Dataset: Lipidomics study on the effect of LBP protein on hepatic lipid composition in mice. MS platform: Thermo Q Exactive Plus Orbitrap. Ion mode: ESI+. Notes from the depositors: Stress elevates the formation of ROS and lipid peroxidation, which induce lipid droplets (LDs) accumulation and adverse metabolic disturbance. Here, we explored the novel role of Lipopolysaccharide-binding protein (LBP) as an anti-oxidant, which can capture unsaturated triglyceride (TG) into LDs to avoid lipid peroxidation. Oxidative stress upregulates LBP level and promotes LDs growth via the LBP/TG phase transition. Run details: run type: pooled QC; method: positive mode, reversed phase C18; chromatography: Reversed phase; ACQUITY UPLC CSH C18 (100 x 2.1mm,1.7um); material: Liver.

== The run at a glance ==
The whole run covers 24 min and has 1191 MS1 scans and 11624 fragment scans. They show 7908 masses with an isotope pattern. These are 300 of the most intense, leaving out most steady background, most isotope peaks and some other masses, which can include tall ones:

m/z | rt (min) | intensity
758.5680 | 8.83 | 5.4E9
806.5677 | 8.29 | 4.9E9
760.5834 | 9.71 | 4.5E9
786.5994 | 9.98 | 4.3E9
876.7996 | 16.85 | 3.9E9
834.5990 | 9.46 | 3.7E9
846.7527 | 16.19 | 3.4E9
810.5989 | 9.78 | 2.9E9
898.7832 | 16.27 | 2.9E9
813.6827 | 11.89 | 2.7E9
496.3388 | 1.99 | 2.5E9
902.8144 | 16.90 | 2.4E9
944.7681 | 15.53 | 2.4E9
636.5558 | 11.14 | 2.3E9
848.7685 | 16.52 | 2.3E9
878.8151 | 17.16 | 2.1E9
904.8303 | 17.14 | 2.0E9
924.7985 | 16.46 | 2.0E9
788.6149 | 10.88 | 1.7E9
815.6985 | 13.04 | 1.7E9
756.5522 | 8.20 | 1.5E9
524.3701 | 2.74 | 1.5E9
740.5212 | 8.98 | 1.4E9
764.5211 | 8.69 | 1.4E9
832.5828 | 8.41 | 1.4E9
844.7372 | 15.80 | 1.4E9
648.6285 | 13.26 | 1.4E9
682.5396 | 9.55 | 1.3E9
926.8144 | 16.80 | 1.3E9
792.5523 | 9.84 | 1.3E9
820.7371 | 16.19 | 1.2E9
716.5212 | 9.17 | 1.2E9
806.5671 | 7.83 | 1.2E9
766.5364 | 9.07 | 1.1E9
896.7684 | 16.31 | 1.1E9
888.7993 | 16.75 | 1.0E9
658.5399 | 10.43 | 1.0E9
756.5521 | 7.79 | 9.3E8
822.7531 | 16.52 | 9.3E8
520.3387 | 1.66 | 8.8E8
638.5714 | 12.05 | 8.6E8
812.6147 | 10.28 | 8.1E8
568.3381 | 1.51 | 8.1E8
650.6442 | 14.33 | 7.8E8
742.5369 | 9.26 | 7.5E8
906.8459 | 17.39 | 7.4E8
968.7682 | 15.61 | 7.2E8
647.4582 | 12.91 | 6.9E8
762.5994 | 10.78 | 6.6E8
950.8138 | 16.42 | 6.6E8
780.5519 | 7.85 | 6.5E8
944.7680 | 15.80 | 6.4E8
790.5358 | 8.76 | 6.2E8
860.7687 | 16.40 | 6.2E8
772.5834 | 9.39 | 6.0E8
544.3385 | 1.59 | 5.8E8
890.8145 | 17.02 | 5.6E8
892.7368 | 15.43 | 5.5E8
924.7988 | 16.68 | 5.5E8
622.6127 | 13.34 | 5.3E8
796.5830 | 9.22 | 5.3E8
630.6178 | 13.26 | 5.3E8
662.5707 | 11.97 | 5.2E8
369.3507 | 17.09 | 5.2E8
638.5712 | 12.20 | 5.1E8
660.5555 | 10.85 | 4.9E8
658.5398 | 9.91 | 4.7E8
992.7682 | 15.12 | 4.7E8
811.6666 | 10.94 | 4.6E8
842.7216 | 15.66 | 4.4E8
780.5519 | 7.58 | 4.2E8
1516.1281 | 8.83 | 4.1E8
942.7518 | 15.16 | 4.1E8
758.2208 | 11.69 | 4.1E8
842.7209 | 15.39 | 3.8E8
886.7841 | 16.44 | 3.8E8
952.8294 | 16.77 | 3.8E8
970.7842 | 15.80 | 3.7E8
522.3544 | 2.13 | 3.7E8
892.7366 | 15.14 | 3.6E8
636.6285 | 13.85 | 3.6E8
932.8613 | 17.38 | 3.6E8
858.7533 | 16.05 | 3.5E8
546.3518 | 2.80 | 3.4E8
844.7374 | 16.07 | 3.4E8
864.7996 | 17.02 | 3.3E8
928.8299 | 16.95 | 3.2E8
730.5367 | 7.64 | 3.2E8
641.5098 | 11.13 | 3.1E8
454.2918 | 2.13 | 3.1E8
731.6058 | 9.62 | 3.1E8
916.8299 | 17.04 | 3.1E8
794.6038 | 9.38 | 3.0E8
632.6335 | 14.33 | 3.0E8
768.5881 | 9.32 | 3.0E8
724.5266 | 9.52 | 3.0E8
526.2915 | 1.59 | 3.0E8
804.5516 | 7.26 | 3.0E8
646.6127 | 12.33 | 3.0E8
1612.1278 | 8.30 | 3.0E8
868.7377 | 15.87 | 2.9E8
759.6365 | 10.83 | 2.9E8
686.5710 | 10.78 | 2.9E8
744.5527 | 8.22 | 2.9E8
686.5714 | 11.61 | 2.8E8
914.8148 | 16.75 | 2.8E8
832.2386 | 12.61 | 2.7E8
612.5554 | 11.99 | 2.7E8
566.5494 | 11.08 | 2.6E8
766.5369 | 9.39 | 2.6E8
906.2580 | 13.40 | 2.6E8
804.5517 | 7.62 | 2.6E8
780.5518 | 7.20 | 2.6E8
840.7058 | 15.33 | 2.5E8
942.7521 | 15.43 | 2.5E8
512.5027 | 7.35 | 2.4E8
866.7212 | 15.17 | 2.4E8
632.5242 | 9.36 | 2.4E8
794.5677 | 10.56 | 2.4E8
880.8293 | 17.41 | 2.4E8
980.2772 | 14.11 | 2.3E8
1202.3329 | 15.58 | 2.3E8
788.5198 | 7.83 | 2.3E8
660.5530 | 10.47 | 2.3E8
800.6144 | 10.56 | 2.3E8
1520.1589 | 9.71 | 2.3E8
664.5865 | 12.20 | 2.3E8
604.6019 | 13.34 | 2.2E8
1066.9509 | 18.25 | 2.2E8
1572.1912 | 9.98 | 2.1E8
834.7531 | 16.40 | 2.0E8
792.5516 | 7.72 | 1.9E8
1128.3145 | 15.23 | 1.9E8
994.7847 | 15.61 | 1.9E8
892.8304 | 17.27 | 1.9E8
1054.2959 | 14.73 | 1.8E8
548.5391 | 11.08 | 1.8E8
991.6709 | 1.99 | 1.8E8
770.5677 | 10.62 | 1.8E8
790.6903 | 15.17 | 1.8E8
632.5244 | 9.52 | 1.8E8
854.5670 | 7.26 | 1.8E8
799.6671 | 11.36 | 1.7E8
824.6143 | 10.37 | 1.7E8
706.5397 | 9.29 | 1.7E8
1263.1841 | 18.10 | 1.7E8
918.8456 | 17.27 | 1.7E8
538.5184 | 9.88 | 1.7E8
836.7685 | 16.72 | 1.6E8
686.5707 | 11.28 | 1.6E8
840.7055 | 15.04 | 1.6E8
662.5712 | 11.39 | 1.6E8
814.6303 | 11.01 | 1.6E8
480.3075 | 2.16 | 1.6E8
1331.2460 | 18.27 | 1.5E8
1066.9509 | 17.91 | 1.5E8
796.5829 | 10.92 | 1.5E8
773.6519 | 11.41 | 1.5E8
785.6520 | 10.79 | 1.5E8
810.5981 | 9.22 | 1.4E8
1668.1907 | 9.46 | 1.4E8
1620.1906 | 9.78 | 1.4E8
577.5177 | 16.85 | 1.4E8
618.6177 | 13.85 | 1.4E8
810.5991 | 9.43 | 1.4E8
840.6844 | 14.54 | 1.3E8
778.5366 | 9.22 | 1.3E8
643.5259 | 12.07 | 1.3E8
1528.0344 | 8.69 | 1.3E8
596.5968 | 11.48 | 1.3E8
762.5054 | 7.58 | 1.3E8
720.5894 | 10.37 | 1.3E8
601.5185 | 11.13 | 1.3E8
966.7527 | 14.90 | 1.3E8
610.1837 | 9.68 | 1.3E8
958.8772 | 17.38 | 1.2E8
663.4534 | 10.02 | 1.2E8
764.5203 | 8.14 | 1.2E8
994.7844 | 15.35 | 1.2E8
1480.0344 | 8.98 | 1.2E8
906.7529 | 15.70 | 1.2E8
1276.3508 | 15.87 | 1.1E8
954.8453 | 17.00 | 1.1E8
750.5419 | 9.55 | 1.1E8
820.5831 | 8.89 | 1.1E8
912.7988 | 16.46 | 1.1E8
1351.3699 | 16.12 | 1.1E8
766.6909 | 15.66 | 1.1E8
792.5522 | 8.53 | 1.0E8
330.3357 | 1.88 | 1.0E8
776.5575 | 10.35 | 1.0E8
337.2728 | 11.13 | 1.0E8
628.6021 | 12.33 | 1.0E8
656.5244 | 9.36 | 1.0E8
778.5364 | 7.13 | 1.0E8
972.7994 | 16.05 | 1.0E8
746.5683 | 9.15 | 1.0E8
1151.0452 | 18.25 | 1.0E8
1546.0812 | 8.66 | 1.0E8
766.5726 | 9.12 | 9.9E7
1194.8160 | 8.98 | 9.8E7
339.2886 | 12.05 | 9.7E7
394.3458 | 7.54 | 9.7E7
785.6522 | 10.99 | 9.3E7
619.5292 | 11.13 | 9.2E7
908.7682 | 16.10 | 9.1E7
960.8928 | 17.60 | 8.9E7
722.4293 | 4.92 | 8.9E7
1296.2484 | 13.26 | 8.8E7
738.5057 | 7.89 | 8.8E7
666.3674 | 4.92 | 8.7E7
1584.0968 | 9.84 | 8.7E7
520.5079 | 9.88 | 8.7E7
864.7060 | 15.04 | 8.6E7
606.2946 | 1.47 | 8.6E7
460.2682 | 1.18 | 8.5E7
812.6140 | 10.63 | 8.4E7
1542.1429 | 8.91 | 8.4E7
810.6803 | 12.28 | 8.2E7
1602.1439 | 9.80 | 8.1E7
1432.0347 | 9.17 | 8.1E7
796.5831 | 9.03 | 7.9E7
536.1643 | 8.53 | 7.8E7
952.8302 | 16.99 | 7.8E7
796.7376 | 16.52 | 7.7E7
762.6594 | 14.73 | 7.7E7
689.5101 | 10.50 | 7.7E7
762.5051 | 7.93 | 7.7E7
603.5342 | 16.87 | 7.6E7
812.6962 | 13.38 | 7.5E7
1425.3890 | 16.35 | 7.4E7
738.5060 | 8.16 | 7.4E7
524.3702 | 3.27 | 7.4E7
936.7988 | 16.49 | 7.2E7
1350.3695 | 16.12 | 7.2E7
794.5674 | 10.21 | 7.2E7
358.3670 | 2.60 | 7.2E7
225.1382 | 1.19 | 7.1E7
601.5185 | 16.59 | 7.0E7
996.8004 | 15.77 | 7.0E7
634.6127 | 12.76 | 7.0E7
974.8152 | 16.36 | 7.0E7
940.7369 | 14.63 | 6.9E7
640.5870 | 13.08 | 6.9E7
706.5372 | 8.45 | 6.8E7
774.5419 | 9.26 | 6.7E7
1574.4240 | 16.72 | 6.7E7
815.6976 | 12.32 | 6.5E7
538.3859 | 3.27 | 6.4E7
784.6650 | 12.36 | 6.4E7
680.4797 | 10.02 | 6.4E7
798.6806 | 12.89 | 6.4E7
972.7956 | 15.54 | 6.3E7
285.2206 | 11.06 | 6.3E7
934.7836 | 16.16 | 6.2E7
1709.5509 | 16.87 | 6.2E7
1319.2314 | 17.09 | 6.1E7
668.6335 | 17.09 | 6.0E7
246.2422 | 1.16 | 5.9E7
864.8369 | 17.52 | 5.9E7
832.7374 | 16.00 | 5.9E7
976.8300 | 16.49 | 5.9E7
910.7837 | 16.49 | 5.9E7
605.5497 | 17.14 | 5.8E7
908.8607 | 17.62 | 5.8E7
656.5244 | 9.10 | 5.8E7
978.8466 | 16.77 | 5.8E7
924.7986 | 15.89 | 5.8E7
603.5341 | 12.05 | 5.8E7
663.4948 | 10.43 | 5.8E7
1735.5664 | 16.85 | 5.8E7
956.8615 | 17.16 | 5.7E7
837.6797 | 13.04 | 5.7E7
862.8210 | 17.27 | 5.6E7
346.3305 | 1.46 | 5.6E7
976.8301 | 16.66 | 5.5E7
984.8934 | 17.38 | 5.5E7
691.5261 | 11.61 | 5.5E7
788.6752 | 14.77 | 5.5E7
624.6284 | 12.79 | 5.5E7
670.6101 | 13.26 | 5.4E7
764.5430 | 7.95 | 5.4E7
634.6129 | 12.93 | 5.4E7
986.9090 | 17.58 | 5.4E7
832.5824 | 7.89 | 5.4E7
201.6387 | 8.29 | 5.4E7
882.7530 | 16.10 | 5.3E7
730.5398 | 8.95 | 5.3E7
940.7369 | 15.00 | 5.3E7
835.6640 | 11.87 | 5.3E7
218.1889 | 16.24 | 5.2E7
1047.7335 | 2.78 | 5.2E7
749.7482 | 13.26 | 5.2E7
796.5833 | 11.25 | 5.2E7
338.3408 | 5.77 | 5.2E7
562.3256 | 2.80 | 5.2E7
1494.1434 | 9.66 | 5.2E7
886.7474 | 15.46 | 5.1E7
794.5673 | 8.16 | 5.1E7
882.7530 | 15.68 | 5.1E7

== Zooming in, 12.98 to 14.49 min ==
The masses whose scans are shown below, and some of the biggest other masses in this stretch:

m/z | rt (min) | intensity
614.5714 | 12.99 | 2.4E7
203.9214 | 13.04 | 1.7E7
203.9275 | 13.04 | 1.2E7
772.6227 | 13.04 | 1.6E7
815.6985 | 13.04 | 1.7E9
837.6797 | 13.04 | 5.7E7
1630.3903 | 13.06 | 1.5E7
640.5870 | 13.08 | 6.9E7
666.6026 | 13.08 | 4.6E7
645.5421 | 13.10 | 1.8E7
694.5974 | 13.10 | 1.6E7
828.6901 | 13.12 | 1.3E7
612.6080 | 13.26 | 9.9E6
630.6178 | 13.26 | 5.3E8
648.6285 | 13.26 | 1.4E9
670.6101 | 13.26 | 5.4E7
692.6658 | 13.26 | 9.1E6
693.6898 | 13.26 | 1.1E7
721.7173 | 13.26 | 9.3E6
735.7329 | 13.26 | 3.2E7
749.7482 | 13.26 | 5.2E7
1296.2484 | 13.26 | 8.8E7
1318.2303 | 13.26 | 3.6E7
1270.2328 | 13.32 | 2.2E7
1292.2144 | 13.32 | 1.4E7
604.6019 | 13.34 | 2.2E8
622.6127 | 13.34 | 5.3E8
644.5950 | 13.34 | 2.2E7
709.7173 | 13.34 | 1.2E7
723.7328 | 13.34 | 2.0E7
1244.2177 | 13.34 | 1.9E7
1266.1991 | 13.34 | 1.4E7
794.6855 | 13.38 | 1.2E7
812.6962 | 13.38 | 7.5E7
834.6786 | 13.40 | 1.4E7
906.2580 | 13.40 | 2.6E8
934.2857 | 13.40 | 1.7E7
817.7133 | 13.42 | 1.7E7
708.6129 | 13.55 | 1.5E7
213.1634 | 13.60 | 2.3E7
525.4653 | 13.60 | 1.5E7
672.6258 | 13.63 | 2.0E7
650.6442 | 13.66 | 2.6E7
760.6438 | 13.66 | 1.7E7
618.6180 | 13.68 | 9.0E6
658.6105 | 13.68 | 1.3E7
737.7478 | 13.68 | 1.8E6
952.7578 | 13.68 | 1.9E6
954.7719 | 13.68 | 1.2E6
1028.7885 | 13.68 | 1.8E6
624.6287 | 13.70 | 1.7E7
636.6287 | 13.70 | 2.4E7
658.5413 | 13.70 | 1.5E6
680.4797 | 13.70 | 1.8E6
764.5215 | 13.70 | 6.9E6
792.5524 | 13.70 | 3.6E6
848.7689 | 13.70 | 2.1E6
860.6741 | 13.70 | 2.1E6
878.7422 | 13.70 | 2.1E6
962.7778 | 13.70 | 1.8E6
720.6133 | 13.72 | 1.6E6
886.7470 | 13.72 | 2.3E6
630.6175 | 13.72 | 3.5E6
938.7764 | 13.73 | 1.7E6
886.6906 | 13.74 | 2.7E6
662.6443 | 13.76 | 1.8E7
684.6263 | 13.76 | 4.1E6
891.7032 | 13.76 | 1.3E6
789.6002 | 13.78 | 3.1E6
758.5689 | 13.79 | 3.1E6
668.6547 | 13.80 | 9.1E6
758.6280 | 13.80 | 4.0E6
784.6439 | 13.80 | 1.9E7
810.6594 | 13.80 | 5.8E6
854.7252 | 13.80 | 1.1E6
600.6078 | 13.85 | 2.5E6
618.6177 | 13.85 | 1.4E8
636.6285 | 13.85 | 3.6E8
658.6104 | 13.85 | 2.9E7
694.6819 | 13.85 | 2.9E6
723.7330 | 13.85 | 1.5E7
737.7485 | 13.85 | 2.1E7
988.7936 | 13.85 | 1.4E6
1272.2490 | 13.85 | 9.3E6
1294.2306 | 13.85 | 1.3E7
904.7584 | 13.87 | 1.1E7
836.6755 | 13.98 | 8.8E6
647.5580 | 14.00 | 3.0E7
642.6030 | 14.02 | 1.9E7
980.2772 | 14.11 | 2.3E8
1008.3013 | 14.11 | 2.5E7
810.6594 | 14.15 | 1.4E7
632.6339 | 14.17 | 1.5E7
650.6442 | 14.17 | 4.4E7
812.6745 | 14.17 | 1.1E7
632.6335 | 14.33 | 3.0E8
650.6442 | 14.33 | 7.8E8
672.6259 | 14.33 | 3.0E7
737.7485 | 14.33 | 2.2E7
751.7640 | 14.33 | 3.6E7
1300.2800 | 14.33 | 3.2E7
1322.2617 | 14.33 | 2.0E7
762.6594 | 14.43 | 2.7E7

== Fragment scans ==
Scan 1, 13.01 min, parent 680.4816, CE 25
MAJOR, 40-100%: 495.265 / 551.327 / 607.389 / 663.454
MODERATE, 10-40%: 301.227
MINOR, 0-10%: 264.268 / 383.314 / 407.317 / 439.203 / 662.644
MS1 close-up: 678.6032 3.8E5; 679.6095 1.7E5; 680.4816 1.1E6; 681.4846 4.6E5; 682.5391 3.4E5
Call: Assigned product ions: 663.454 C42H64O4P+, 495.265 C30H40O4P+, 439.203 C26H32O4P+. The ion is C42H67NO4P+.

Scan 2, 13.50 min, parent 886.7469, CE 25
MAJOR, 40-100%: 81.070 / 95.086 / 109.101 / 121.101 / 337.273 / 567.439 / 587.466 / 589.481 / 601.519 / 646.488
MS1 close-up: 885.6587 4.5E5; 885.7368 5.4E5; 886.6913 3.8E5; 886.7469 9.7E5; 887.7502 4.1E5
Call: Assigned ions: 601.519 C39H69O4+, 95.086 C7H11+, 81.070 C6H9+. The ion is C55H100NO7+. (p = 0.95) Class: Glycerolipids.

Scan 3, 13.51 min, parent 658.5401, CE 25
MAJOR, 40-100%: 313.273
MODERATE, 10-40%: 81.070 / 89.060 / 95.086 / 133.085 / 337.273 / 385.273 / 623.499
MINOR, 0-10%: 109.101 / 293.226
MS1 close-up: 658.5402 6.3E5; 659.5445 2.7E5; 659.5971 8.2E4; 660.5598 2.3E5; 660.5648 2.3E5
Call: The ion is C41H72NO5+.

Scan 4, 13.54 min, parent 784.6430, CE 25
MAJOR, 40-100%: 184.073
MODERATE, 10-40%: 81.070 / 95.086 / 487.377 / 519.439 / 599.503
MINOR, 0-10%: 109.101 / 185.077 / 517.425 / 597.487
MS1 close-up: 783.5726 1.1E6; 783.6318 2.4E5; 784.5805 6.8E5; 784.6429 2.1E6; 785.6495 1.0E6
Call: Fragments with one fitting formula: 109.101 C8H13+, 95.086 C7H11+, 81.070 C6H9+.

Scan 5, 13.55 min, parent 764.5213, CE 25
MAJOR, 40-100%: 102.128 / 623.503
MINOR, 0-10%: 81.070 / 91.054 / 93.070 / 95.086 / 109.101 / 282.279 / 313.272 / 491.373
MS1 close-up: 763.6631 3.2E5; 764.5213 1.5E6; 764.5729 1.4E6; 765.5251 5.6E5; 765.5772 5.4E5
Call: Assigned product ions: 491.373 C30H51O5+, 109.101 C8H13+, 102.128 C6H16N+, 95.086 C7H11+, 91.054 C7H7+, 81.070 C6H9+. The ion is C43H75NO8P+. The spectrum may be mixed.

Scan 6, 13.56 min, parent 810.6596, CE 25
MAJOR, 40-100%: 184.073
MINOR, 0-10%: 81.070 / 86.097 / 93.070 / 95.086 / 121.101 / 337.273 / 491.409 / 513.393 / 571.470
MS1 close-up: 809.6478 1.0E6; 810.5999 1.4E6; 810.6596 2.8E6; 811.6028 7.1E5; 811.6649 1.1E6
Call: Fragments with one fitting formula: 121.101 C9H13+, 95.086 C7H11+, 81.070 C6H9+.

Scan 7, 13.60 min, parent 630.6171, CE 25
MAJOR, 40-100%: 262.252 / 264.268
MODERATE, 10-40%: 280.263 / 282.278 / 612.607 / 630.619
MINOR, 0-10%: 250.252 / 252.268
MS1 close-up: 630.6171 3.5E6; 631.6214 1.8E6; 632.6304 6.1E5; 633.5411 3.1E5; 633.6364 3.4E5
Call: The ion is C42H80NO2+. Another ion of the same compound would help confirm this.

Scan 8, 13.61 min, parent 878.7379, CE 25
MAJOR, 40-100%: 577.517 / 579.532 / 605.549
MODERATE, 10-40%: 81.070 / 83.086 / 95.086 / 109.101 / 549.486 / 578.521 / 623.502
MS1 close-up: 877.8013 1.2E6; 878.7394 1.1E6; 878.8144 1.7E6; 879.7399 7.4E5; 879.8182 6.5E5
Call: Fragments with one fitting formula: 109.101 C8H13+, 95.086 C7H11+, 83.086 C6H11+, 81.070 C6H9+. The spectrum may be mixed.

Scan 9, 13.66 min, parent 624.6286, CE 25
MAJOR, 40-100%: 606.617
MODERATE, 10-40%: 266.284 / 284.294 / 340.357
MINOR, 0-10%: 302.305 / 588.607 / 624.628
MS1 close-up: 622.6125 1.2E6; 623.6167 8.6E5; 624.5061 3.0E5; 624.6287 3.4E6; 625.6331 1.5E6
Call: Peaks explained: 606.617 C40H80NO2+, 588.607 C40H78NO+, 302.305 C18H40NO2+. Cer 40:0;O2, C40H81NO3, [M+H]+ (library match). Class: ceramide.

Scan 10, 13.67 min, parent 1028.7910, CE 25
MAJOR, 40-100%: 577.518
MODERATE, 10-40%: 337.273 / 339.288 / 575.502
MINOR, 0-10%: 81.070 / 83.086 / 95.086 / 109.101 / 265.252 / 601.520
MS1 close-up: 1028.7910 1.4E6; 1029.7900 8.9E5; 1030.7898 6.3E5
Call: Fragments with one fitting formula: 109.101 C8H13+, 95.086 C7H11+, 81.070 C6H9+.

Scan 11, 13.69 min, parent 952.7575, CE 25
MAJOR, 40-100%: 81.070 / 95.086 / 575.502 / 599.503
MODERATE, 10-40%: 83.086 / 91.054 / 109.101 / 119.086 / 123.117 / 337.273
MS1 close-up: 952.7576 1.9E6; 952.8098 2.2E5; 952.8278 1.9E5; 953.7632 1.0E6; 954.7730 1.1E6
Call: Tentative composition C57H103NNaO8+. Another ion of the same compound would help confirm this. (p = 0.77)

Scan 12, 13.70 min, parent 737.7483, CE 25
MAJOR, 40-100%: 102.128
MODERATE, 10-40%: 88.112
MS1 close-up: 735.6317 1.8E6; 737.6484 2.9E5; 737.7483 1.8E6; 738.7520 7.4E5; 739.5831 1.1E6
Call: Tentative formulas, best first: C47H97N2O3+ 0.89. The first would be C47H96N2O3 as [M+H]+. Assuming C47H97N2O3+: fragments: 102.128 C6H16N+, 88.112 C5H14N+.

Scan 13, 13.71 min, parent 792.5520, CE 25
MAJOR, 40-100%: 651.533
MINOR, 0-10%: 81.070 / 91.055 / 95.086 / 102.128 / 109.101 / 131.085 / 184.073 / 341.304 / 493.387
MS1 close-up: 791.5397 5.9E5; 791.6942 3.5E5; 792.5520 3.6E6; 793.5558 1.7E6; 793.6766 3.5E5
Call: Fragment formulas: 184.073 C5H15NO4P+, 95.086 C7H11+, 81.070 C6H9+. The ion is C45H79NO8P+.

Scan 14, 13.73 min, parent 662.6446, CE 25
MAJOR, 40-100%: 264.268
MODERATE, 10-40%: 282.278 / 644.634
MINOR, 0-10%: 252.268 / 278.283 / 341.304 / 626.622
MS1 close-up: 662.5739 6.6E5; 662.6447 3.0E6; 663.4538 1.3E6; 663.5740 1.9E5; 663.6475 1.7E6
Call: Assigned product ions: 644.634 C43H82NO2+, 252.268 C17H34N+. Fragments are those of a ceramide. Mass fits Cer 18:1;O2/25:1, C43H83NO3, as [M+H]+.

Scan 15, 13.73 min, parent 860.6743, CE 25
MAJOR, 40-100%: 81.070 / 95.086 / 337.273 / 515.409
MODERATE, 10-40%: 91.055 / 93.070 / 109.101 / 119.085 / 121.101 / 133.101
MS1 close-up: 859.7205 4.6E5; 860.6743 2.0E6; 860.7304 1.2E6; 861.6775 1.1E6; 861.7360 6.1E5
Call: Peaks explained: 515.409 C33H55O4+, 95.086 C7H11+. Level 3: TG 52:10 | C55H86O6 | [M+NH4]+.

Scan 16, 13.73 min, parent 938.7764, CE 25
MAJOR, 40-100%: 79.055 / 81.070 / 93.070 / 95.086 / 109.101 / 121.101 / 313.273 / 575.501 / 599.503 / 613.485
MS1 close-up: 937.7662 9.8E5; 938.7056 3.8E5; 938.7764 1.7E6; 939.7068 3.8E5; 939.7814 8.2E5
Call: Fragments with one fitting formula: 121.101 C9H13+, 109.101 C8H13+, 95.086 C7H11+, 81.070 C6H9+, 79.055 C6H7+.

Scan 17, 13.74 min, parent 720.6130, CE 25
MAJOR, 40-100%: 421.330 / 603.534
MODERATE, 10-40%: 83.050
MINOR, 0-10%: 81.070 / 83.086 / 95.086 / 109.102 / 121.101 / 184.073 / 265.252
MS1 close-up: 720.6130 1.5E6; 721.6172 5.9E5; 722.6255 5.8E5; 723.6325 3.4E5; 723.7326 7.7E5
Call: Fragments: 603.534 C39H71O4+, 95.086 C7H11+, 83.050 C5H7O+, 81.070 C6H9+. The ion is C44H82NO6+.

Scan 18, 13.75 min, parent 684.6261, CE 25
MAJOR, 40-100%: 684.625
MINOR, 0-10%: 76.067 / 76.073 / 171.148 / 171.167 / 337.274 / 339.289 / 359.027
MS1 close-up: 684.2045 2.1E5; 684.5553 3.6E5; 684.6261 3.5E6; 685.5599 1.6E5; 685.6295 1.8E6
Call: Appears at about the same time as scan 14, and the two masses fit one molecule, C43H83NO3, as [M+H]+ there and [M+Na]+ here. So this ion is probably C43H83NNaO3+.

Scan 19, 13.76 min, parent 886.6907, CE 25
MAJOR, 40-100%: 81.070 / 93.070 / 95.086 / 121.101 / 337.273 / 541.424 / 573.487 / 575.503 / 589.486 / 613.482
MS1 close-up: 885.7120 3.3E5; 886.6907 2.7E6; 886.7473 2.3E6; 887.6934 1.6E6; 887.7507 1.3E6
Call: Fragments: 589.486 C37H65O5+, 575.503 C37H67O4+, 541.424 C35H57O4+. Ion C57H92NO6+, likely [M+NH4]+ of C57H88O6; structure open. (p = 0.93) Class: Glycerolipids.

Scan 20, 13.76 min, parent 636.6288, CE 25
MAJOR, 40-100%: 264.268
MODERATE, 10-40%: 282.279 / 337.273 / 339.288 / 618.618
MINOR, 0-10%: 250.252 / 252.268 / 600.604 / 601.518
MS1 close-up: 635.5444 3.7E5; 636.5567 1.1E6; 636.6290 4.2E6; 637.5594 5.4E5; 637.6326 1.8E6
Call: Assigned product ions: 618.618 C41H80NO2+, 337.273 C21H37O3+, 282.279 C18H36NO+, 264.268 C18H34N+, 250.252 C17H32N+. The fragments point to ceramide: Cer 18:1;O2/23:0, C41H81NO3, [M+H]+.

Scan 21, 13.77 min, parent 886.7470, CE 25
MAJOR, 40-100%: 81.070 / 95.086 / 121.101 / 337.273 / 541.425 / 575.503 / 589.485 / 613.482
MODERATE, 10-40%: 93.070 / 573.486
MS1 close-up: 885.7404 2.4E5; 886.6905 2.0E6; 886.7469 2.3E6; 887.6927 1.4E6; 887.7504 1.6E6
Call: Tentative composition C55H100NO7+.

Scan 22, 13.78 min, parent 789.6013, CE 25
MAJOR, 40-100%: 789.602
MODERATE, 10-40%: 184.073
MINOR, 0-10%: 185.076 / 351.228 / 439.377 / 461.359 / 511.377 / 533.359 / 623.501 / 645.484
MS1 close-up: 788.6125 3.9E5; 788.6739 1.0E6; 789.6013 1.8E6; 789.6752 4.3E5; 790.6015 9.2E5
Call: Unassigned.

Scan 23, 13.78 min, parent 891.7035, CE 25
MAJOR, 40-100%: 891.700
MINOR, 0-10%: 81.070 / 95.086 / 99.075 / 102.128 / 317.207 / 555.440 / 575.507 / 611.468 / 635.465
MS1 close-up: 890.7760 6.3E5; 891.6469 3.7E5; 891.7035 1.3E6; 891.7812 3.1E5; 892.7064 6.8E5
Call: Fragments with one fitting formula: 102.128 C6H16N+, 95.086 C7H11+, 81.070 C6H9+.

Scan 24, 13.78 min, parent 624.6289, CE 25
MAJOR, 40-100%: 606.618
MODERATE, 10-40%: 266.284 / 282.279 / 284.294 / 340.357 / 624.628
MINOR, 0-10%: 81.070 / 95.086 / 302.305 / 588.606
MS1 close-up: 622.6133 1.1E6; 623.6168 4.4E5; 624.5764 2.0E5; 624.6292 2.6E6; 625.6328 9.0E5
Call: The precursor loses H2O (water) to 606.618. [M+H]+ of Cer 40:0;O2, C40H81NO3; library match, given at the level the spectrum supports.

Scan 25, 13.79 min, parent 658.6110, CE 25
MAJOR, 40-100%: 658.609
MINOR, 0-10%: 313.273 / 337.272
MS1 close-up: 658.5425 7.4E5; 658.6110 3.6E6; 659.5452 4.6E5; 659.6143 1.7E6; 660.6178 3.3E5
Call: Comes out with scan 20, and the two masses fit one molecule, C41H81NO3, as [M+H]+ there and [M+Na]+ here. [M+Na]+ of Cer 41:1;O2, C41H81NO3. Another ion of the same compound would help confirm this. (p = 0.93)

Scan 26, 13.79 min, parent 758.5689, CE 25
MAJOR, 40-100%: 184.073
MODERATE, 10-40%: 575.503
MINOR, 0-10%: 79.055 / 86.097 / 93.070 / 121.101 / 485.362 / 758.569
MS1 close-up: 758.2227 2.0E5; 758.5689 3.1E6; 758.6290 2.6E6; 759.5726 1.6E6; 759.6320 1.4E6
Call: Fragment formulas: 575.503 C37H67O4+, 184.073 C5H15NO4P+. Lipid: PC 34:2 (C42H80NO8P, [M+H]+). Sum composition; the individual chains are not resolved.

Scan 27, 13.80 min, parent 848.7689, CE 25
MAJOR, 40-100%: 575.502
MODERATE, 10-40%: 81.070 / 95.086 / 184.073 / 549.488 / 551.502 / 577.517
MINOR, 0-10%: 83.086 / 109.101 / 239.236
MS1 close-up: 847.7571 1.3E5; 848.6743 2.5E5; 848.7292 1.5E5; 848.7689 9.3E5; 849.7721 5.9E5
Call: Fragment formulas: 575.502 C37H67O4+, 551.502 C35H67O4+, 549.488 C35H65O4+. [M+NH4]+ of TG 50:2, C53H98O6 (rule-based lipid annotation).

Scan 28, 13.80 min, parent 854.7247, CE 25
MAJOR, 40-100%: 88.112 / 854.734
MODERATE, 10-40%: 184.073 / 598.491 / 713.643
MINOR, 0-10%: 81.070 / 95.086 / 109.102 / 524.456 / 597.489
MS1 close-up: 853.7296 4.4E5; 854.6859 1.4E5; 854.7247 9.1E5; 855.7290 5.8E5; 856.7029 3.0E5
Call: Fragments with one fitting formula: 95.086 C7H11+, 88.112 C5H14N+, 81.070 C6H9+.

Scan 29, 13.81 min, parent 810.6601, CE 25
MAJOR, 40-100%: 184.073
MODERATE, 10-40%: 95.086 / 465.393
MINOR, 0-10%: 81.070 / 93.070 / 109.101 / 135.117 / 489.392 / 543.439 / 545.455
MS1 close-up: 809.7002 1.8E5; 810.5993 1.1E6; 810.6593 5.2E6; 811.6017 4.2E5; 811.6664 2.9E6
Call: Fragments with one fitting formula: 135.117 C10H15+, 109.101 C8H13+, 95.086 C7H11+, 93.070 C7H9+, 81.070 C6H9+.

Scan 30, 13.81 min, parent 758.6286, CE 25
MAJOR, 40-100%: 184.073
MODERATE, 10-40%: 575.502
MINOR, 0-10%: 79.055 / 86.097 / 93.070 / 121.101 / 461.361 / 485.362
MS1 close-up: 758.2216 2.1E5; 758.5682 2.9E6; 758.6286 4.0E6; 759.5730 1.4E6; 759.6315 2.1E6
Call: Fragments with one fitting formula: 93.070 C7H9+, 79.055 C6H7+.

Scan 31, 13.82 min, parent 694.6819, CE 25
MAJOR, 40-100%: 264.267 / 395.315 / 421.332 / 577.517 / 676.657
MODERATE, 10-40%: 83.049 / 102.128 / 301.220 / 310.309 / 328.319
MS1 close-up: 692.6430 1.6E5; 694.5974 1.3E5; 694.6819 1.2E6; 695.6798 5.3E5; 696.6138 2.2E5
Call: Fragments with one fitting formula: 102.128 C6H16N+, 83.049 C5H7O+.

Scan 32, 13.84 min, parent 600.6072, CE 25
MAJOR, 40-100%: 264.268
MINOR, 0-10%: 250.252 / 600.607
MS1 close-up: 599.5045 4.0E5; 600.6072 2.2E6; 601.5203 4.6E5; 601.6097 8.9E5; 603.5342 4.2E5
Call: Appears at about the same time as scan 20, and the two masses fit one molecule, C41H81NO3, as [M+H]+ there and [M+H-2H2O]+ here. That would make the ion C41H78NO+.

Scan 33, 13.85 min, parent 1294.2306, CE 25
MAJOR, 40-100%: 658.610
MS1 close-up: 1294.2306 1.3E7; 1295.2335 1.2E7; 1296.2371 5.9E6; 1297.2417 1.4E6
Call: Comes out with scan 20, and the two masses fit one molecule, C41H81NO3, as [M+H]+ there and [2M+Na]+ here. So this ion is probably C82H162N2NaO6+.

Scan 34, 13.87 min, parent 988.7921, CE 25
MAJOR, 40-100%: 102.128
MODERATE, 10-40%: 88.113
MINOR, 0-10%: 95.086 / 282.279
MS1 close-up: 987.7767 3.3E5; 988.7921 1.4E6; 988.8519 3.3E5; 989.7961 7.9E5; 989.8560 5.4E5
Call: Fragments with one fitting formula: 102.128 C6H16N+, 88.113 C5H14N+.

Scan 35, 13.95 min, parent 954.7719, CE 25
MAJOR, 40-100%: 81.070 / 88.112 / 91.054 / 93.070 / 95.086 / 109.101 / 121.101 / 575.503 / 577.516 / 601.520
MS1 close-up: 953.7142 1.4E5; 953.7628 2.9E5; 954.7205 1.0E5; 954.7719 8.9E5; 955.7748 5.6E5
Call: Assigned product ions: 575.503 C37H67O4+, 95.086 C7H11+, 81.070 C6H9+. Tentative composition C59H104NO8+. (p = 0.82)

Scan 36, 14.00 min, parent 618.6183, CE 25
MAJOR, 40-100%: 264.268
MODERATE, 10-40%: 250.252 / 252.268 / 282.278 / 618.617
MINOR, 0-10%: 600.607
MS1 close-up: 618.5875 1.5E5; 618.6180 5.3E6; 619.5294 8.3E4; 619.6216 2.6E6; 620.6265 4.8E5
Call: This mass peaks at the same time as that of scan 20, and the two masses fit one molecule, C41H81NO3, as [M+H]+ there and [M+H-H2O]+ here. Fragment formulas: 600.607 C41H78NO+, 264.268 C18H34N+, 250.252 C17H32N+. Lipid: Cer 18:1;O2/23:0 (C41H81NO3, [M+H-H2O]+).

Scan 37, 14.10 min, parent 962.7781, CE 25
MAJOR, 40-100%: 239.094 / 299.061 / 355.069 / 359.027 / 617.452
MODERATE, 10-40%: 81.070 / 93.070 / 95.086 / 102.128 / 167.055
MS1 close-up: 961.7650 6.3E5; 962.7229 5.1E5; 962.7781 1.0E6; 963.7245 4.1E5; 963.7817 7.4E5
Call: Fragments with one fitting formula: 102.128 C6H16N+, 95.086 C7H11+, 93.070 C7H9+, 81.070 C6H9+.

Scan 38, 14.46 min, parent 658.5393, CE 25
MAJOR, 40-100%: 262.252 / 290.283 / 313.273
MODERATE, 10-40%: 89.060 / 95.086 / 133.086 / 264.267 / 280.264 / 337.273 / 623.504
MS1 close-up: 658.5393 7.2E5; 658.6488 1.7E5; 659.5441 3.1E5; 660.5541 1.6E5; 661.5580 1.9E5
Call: Neutral losses: H2O + NH3 to 623.504. Fragment formulas: 623.504 C41H67O4+, 337.273 C21H37O3+, 280.264 C18H34NO+, 95.086 C7H11+. The ion is C41H72NO5+.

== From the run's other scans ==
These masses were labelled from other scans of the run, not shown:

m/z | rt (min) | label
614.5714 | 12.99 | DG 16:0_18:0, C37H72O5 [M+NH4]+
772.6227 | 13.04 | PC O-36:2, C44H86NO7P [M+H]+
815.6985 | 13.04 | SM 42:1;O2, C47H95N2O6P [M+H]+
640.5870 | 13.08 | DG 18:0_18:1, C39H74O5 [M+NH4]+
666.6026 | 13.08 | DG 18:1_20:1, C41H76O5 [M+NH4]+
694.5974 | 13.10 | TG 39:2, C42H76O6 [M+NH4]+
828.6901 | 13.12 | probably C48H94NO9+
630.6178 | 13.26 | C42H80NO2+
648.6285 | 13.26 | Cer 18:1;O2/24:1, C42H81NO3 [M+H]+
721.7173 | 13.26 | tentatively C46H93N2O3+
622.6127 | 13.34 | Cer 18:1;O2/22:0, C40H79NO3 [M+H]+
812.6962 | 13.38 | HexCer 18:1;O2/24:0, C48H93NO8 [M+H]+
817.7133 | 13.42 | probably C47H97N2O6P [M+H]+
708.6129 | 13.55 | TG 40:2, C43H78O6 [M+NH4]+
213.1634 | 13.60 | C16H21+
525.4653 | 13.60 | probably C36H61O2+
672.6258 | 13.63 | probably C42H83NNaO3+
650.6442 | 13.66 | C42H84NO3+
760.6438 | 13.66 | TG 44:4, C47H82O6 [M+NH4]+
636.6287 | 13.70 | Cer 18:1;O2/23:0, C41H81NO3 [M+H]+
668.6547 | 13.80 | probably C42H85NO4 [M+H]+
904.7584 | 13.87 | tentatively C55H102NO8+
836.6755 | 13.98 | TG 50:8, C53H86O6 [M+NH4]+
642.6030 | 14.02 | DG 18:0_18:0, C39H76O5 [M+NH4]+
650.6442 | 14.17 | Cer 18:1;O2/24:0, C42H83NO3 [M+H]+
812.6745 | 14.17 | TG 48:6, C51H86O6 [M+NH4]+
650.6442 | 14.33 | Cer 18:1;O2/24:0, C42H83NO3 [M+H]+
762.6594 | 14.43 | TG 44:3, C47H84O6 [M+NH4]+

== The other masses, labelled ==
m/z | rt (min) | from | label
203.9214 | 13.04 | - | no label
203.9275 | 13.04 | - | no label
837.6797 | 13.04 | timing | probably [M+Na]+ of the molecule that gives 815.6985 (SM 42:1;O2)
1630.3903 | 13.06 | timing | probably [2M+H]+ of the molecule that gives 815.6985 (SM 42:1;O2)
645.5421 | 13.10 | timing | probably [M+Na]+ of the molecule that gives 640.5870 (DG 18:0_18:1)
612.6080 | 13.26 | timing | probably [M+H-2H2O]+ of the molecule that gives 648.6285 (Cer 18:1;O2/24:1)
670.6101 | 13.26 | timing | probably [M+Na]+ of the molecule that gives 648.6285 (Cer 18:1;O2/24:1)
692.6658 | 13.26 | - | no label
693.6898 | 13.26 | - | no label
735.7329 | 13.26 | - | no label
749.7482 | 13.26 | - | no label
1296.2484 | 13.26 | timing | probably [2M+H]+ of the molecule that gives 648.6285 (Cer 18:1;O2/24:1)
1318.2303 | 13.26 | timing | probably [2M+Na]+ of the molecule that gives 648.6285 (Cer 18:1;O2/24:1)
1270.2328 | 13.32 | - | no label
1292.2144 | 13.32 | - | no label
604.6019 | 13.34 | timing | probably [M+H-H2O]+ of the molecule that gives 622.6127 (Cer 18:1;O2/22:0)
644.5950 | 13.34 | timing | probably [M+Na]+ of the molecule that gives 622.6127 (Cer 18:1;O2/22:0)
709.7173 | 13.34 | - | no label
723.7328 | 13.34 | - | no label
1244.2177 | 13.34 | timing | probably [2M+H]+ of the molecule that gives 622.6127 (Cer 18:1;O2/22:0)
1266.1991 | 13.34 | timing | probably [2M+Na]+ of the molecule that gives 622.6127 (Cer 18:1;O2/22:0)
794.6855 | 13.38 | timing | probably [M+H-H2O]+ of the molecule that gives 812.6962 (HexCer 18:1;O2/24:0)
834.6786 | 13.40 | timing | probably [M+Na]+ of the molecule that gives 812.6962 (HexCer 18:1;O2/24:0)
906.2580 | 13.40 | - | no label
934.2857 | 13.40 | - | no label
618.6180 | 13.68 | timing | probably [M+H-H2O]+ of the molecule that gives 636.6287 (Cer 18:1;O2/23:0)
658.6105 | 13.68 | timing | probably [M+Na]+ of the molecule that gives 636.6287 (Cer 18:1;O2/23:0)
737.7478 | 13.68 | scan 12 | no label
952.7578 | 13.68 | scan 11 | tentatively C57H103NNaO8+
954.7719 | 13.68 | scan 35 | tentatively C59H104NO8+
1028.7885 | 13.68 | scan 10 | no label
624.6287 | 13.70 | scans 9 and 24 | putatively Cer 40:0;O2, C40H81NO3 [M+H]+
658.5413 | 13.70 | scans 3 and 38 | probably C41H72NO5+
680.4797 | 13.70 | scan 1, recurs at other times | probably C42H67NO4P+ (perhaps background, or a peak's tail)
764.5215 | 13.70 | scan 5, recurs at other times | probably C43H75NO8P+ (the spectrum may be mixed) (perhaps background, or a peak's tail)
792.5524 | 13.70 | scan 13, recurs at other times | probably C45H79NO8P+ (perhaps background, or a peak's tail)
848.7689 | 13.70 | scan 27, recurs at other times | TG 50:2, C53H98O6 [M+NH4]+ (perhaps background, or a peak's tail)
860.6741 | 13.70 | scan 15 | TG 52:10, C55H86O6 [M+NH4]+
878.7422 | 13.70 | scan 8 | no label
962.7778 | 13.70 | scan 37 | no label
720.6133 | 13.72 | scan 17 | probably C44H82NO6+
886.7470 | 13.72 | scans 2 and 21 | C55H100NO7+
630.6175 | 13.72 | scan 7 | probably C42H80NO2+
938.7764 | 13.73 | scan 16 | no label
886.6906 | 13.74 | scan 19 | probably C57H88O6 [M+NH4]+
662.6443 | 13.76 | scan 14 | Cer 18:1;O2/25:1, C43H83NO3 [M+H]+
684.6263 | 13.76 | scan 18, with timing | probably [M+Na]+ of the molecule that gives 662.6443 (Cer 18:1;O2/25:1)
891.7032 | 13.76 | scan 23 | no label
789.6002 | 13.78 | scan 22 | no label
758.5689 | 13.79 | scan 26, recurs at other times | PC 34:2, C42H80NO8P [M+H]+ (perhaps background, or a peak's tail)
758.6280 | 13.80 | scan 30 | no label
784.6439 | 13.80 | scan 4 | no label
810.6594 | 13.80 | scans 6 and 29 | no label
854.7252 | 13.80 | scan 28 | no label
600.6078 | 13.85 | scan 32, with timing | probably [M+H-2H2O]+ of the molecule that gives 636.6285 (Cer 18:1;O2/23:0)
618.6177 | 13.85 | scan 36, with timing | probably [M+H-H2O]+ of the molecule that gives 636.6285 (Cer 18:1;O2/23:0)
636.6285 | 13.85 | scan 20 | Cer 18:1;O2/23:0, C41H81NO3 [M+H]+
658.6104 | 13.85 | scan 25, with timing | probably [M+Na]+ of the molecule that gives 636.6285 (Cer 18:1;O2/23:0)
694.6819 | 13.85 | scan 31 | no label
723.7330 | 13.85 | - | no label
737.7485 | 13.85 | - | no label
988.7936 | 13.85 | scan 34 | no label
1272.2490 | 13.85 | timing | probably [2M+H]+ of the molecule that gives 636.6285 (Cer 18:1;O2/23:0)
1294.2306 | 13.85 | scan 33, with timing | probably [2M+Na]+ of the molecule that gives 636.6285 (Cer 18:1;O2/23:0)
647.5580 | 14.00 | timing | probably [M+Na]+ of the molecule that gives 642.6030 (DG 18:0_18:0)
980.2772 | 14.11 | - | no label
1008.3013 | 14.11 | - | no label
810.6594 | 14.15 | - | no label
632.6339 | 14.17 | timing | probably [M+H-H2O]+ of the molecule that gives 650.6442 (Cer 18:1;O2/24:0)
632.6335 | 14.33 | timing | probably [M+H-H2O]+ of the molecule that gives 650.6442 (Cer 18:1;O2/24:0)
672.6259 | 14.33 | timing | probably [M+Na]+ of the molecule that gives 650.6442 (Cer 18:1;O2/24:0)
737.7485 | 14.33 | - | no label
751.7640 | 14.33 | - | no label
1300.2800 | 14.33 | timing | probably [2M+H]+ of the molecule that gives 650.6442 (Cer 18:1;O2/24:0)
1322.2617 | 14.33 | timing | probably [2M+Na]+ of the molecule that gives 650.6442 (Cer 18:1;O2/24:0)

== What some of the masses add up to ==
- At 13.04 min, 3 masses probably come from one molecule, SM 42:1;O2 (C47H95N2O6P): 815.6985 [M+H]+, 837.6797 [M+Na]+ and 1630.3903 [2M+H]+.
- At 13.08 min, 2 masses probably come from one molecule, DG 18:0_18:1 (C39H74O5): 640.5870 [M+NH4]+ and 645.5421 [M+Na]+.
- At 13.26 min, 5 masses probably come from one molecule, Cer 18:1;O2/24:1 (C42H81NO3): 648.6285 [M+H]+, 670.6101 [M+Na]+, 612.6080 [M+H-2H2O]+, 1296.2484 [2M+H]+ and 1318.2303 [2M+Na]+.
- At 13.34 min, 5 masses probably come from one molecule, Cer 18:1;O2/22:0 (C40H79NO3): 622.6127 [M+H]+, 644.5950 [M+Na]+, 604.6019 [M+H-H2O]+, 1244.2177 [2M+H]+ and 1266.1991 [2M+Na]+.
- At 13.38 min, 3 masses probably come from one molecule, HexCer 18:1;O2/24:0 (C48H93NO8): 812.6962 [M+H]+, 834.6786 [M+Na]+ and 794.6855 [M+H-H2O]+.
- At 13.70 min, 3 masses probably come from one molecule, Cer 18:1;O2/23:0 (C41H81NO3): 636.6287 [M+H]+, 658.6105 [M+Na]+ and 618.6180 [M+H-H2O]+.
- At 13.76 min, 2 masses probably come from one molecule, Cer 18:1;O2/25:1 (C43H83NO3): 662.6443 [M+H]+ and 684.6263 [M+Na]+.
- At 13.85 min, 6 masses probably come from one molecule, Cer 18:1;O2/23:0 (C41H81NO3): 636.6285 [M+H]+, 658.6104 [M+Na]+, 618.6177 [M+H-H2O]+, 600.6078 [M+H-2H2O]+, 1272.2490 [2M+H]+ and 1294.2306 [2M+Na]+.
- At 14.02 min, 2 masses probably come from one molecule, DG 18:0_18:0 (C39H76O5): 642.6030 [M+NH4]+ and 647.5580 [M+Na]+.
- At 14.17 min, 2 masses probably come from one molecule, Cer 18:1;O2/24:0 (C42H83NO3): 650.6442 [M+H]+ and 632.6339 [M+H-H2O]+.
- At 14.33 min, 5 masses probably come from one molecule, Cer 18:1;O2/24:0 (C42H83NO3): 650.6442 [M+H]+, 672.6259 [M+Na]+, 632.6335 [M+H-H2O]+, 1300.2800 [2M+H]+ and 1322.2617 [2M+Na]+.